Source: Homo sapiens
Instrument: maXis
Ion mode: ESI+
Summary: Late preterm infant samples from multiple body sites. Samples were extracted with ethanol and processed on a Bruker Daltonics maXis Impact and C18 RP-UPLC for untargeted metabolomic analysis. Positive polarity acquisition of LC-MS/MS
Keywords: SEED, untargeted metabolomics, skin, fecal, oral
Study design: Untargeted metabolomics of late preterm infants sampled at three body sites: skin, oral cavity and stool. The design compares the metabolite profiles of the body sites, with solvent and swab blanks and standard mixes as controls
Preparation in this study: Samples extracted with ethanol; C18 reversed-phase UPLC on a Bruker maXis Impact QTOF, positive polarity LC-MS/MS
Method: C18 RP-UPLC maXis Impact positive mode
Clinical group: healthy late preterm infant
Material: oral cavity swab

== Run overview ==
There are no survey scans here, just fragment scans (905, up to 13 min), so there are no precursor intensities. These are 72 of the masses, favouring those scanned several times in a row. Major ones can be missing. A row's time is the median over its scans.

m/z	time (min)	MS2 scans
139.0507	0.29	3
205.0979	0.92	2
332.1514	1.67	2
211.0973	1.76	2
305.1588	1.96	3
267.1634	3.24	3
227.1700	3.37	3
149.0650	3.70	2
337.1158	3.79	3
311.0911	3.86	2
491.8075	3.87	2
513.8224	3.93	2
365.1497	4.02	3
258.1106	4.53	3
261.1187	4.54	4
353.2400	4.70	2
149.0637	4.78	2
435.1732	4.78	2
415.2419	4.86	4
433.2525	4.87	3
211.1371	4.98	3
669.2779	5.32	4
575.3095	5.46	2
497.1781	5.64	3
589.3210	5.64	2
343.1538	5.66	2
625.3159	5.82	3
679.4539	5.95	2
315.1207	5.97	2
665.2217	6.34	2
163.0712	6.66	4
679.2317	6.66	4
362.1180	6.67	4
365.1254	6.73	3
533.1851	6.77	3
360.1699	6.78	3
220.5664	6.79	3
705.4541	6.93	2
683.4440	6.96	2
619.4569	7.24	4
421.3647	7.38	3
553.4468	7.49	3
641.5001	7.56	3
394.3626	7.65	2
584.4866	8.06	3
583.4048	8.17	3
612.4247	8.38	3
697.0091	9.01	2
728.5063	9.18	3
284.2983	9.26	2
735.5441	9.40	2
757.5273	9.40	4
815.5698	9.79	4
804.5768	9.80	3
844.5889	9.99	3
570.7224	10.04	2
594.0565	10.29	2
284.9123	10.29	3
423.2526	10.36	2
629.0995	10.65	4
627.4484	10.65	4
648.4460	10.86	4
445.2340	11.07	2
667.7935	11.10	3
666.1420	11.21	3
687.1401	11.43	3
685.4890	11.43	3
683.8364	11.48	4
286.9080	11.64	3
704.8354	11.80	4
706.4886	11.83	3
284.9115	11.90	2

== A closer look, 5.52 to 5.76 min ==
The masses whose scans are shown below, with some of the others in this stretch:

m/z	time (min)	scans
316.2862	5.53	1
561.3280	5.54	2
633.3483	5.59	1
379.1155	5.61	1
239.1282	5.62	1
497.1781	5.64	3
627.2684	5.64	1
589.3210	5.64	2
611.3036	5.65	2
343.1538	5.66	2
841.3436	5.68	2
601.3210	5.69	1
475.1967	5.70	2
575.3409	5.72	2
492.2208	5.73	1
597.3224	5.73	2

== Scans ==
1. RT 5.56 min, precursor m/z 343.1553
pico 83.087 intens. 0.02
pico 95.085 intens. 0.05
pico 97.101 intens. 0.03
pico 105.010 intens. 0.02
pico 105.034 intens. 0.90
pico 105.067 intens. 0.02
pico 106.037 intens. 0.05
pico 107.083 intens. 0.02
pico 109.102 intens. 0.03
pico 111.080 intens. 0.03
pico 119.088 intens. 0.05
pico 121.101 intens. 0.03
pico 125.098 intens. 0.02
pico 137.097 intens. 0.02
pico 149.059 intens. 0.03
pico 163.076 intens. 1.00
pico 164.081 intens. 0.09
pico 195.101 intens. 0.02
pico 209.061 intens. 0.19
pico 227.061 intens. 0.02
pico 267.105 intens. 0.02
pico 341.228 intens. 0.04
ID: Tentatively Di(propylene glycol) dibenzoate, CC(COCC(C)OC(=O)c1ccccc1)OC(=O)c1ccccc1 (C20H22O5, [M+H]+). (p = 0.59). Likely class: Benzene and substituted derivatives.
Chance of each structure for C20H22O5 [M+H]+: 59% Di(propylene glycol) dibenzoate, CC(COCC(C)OC(=O)c1ccccc1)OC(=O)c1ccccc1 | 11% 2-(2-benzoyloxypropoxy)propyl benzoate, CC(COC(=O)c1ccccc1)OCC(C)OC(=O)c1ccccc1 | 10% 3-(3-benzoyloxypropoxy)propyl benzoate, O=C(OCCCOCCCOC(=O)c1ccccc1)c1ccccc1 | 9% 2-(1-benzoyloxypropan-2-yloxy)propyl benzoate, CC(COC(=O)c1ccccc1)OC(C)COC(=O)c1ccccc1 | 11% something else
Fragment ions: 95.085: C7H11+ | 105.034: C7H5O+ | 163.076: C10H11O2+ | 209.061: C14H9O2+

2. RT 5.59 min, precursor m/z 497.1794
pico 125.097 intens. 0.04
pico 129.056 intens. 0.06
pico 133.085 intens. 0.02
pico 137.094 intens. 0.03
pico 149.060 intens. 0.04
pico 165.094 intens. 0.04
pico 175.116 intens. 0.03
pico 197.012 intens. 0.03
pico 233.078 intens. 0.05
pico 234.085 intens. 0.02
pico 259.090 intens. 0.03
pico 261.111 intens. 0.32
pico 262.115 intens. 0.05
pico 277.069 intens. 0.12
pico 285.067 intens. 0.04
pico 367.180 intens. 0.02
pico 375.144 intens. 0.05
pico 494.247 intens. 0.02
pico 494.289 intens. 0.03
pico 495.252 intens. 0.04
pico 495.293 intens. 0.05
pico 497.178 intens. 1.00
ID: Likely formula C25H30O9 ([M+Na]+, ion C25H30NaO9+). (p = 0.87). Likely class: Benzene and substituted derivatives. A better scan would help confirm this.
Fragment ions: 125.097: C8H13O+ | 129.056: C6H9O3+ | 133.085: C6H13O3+ | 137.094: C7H14NaO+ | 149.060: C9H9O2+ | 233.078: C11H14NaO4+ | 367.180: C19H27O7+ | 497.178: precursor

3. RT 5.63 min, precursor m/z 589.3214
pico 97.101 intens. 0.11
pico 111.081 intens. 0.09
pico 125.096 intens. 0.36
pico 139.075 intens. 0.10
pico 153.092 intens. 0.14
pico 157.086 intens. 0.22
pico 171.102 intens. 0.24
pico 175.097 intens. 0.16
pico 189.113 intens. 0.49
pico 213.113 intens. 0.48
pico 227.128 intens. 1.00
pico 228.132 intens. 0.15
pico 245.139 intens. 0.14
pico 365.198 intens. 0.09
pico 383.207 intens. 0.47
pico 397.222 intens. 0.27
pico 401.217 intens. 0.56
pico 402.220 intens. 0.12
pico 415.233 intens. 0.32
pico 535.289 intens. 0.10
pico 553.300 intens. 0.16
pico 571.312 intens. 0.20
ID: Tentative composition C29H49O12+.
Fragment ions: 97.101: C7H13+ | 111.081: C7H11O+ | 125.096: C8H13O+ | 139.075: C8H11O2+ | 153.092: C9H13O2+ | 157.086: C8H13O3+ | 171.102: C9H15O3+ | 175.097: C8H15O4+ | 189.113: C9H17O4+ | 213.113: C11H17O4+ | 227.128: C12H19O4+ | 245.139: C12H21O5+ | 365.198: C20H29O6+ | 383.207: C20H31O7+ | 397.222: C21H33O7+ | 401.217: C20H33O8+ | 415.233: C21H35O8+ | 535.289: C29H43O9+ loss of 3 H2O | 553.300: C29H45O10+ loss of 2 H2O | 571.312: C29H47O11+ loss of H2O

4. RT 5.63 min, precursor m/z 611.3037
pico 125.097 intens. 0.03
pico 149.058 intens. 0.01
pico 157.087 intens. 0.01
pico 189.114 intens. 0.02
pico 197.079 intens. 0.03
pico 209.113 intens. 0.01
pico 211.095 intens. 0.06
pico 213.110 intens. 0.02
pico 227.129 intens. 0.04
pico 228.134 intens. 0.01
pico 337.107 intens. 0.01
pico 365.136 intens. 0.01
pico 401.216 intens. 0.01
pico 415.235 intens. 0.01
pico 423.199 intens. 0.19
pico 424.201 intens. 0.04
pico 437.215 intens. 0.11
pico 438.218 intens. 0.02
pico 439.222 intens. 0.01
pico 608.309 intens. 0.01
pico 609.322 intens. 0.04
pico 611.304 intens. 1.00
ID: Tentative composition C29H48NaO12+.
Fragment ions: 125.097: C8H13O+ | 157.087: C8H13O3+ | 189.114: C9H17O4+ | 227.129: C12H19O4+ | 611.304: precursor

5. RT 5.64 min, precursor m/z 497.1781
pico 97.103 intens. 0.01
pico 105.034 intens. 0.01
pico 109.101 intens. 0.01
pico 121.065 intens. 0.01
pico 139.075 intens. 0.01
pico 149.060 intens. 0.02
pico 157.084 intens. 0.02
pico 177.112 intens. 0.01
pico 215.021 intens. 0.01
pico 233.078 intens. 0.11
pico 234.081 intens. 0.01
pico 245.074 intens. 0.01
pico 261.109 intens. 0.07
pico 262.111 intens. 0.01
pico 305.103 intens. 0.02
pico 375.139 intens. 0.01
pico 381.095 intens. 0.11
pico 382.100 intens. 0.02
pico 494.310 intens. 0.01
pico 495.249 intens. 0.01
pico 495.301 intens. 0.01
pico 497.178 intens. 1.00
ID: Likely formula C25H30O9 ([M+Na]+, ion C25H30NaO9+). (p = 0.89). Likely class: Benzene and substituted derivatives.
Fragment ions: 97.103: C7H13+ | 105.034: C7H5O+ | 109.101: C8H13+ | 121.065: C8H9O+ | 149.060: C9H9O2+ | 157.084: C6H14NaO3+ | 177.112: C8H17O4+ | 215.021: C8H7O7+ | 233.078: C11H14NaO4+ | 261.109: C13H18NaO4+ | 375.139: C18H24NaO7+ | 381.095: C19H18NaO7+ | 497.178: precursor

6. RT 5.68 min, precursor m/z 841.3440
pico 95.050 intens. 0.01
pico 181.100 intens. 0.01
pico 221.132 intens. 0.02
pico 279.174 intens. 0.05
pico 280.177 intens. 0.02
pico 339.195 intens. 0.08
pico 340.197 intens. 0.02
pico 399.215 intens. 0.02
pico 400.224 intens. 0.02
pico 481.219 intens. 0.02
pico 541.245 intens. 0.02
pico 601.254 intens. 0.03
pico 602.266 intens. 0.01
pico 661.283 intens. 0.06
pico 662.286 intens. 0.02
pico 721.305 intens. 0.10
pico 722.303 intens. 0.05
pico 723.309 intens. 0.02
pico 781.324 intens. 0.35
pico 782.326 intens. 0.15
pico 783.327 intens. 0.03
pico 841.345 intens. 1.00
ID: Precursor loses C2H4O2 to 781.324, C6H12O6 to 661.283.

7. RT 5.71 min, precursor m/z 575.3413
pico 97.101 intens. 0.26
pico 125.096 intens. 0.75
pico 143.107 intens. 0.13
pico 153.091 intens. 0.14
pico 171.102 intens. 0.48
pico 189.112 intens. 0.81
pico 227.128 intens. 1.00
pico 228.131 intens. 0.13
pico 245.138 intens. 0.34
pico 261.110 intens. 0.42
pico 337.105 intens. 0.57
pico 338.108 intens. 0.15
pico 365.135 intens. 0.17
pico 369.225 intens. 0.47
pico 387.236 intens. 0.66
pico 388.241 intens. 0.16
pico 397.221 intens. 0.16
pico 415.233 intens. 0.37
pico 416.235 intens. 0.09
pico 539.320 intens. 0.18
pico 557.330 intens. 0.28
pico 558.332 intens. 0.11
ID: Tentative composition C29H51O11+.
Fragment ions: 97.101: C7H13+ | 125.096: C8H13O+ | 143.107: C8H15O2+ | 153.091: C9H13O2+ | 171.102: C9H15O3+ | 189.112: C9H17O4+ | 227.128: C12H19O4+ | 245.138: C12H21O5+ | 261.110: C15H17O4+ | 369.225: C20H33O6+ | 387.236: C20H35O7+ | 397.221: C21H33O7+ | 415.233: C21H35O8+ | 539.320: C29H47O9+ loss of 2 H2O | 557.330: C29H49O10+ loss of H2O

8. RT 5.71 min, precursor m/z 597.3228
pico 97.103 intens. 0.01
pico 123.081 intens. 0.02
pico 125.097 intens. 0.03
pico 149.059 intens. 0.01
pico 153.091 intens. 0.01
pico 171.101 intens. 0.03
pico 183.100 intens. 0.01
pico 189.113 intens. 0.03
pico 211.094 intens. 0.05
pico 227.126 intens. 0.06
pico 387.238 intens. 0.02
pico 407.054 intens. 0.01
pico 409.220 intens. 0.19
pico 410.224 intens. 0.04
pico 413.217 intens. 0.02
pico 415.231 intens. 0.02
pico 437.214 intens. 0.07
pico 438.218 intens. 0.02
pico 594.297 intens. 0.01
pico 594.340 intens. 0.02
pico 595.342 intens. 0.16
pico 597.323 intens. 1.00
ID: Tentative composition C29H50NaO11+.
Fragment ions: 123.081: C8H11O+ | 125.097: C8H13O+ | 153.091: C9H13O2+ | 189.113: C9H17O4+ | 211.094: C9H16NaO4+ | 437.214: C21H34NaO8+ | 597.323: precursor

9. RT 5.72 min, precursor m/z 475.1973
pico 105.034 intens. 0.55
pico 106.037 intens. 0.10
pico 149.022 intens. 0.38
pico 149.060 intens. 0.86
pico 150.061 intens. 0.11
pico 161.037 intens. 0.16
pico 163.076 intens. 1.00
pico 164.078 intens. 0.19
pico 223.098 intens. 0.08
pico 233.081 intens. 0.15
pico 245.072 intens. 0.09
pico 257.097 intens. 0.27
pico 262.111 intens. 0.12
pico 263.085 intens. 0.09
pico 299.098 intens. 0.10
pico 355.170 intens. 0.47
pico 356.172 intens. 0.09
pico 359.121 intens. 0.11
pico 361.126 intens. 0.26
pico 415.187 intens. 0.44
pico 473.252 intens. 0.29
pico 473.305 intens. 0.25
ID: Appears at about the same time as scan 2, and together they fit one molecule, C25H30O9, as [M+Na]+ there and [M+H]+ here. So this ion is probably C25H31O9+.
Fragment ions: 105.034: C7H5O+ | 149.022: C8H5O3+ | 149.060: C9H9O2+ | 163.076: C10H11O2+ | 223.098: C12H15O4+ | 233.081: C13H13O4+ | 257.097: C19H13O+ | 361.126: C19H21O7+

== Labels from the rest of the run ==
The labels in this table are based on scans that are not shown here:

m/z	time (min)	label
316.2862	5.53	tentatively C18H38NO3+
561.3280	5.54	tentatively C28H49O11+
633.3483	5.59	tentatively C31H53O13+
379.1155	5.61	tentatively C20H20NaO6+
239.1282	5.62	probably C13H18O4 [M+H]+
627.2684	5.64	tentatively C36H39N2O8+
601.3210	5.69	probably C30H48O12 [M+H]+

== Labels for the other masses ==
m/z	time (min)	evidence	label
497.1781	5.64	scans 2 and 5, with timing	probably [M+Na]+ of the molecule that gives 475.1967 (C25H30O9)
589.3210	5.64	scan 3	tentatively C29H49O12+
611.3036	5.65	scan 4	tentatively C29H48NaO12+
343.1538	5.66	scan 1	tentatively Di(propylene glycol) dibenzoate, C20H22O5 [M+H]+, usually a lab contaminant
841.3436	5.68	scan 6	not assigned
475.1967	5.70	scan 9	probably C25H30O9 [M+H]+
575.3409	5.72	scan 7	tentatively C29H51O11+
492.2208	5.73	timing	probably [M+NH4]+ of the molecule that gives 475.1967 (C25H30O9)
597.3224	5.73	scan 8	tentatively C29H50NaO11+

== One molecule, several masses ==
- At 5.70 min, 3 masses probably come from one molecule, C25H30O9: 475.1967 [M+H]+, 497.1781 [M+Na]+ and 492.2208 [M+NH4]+.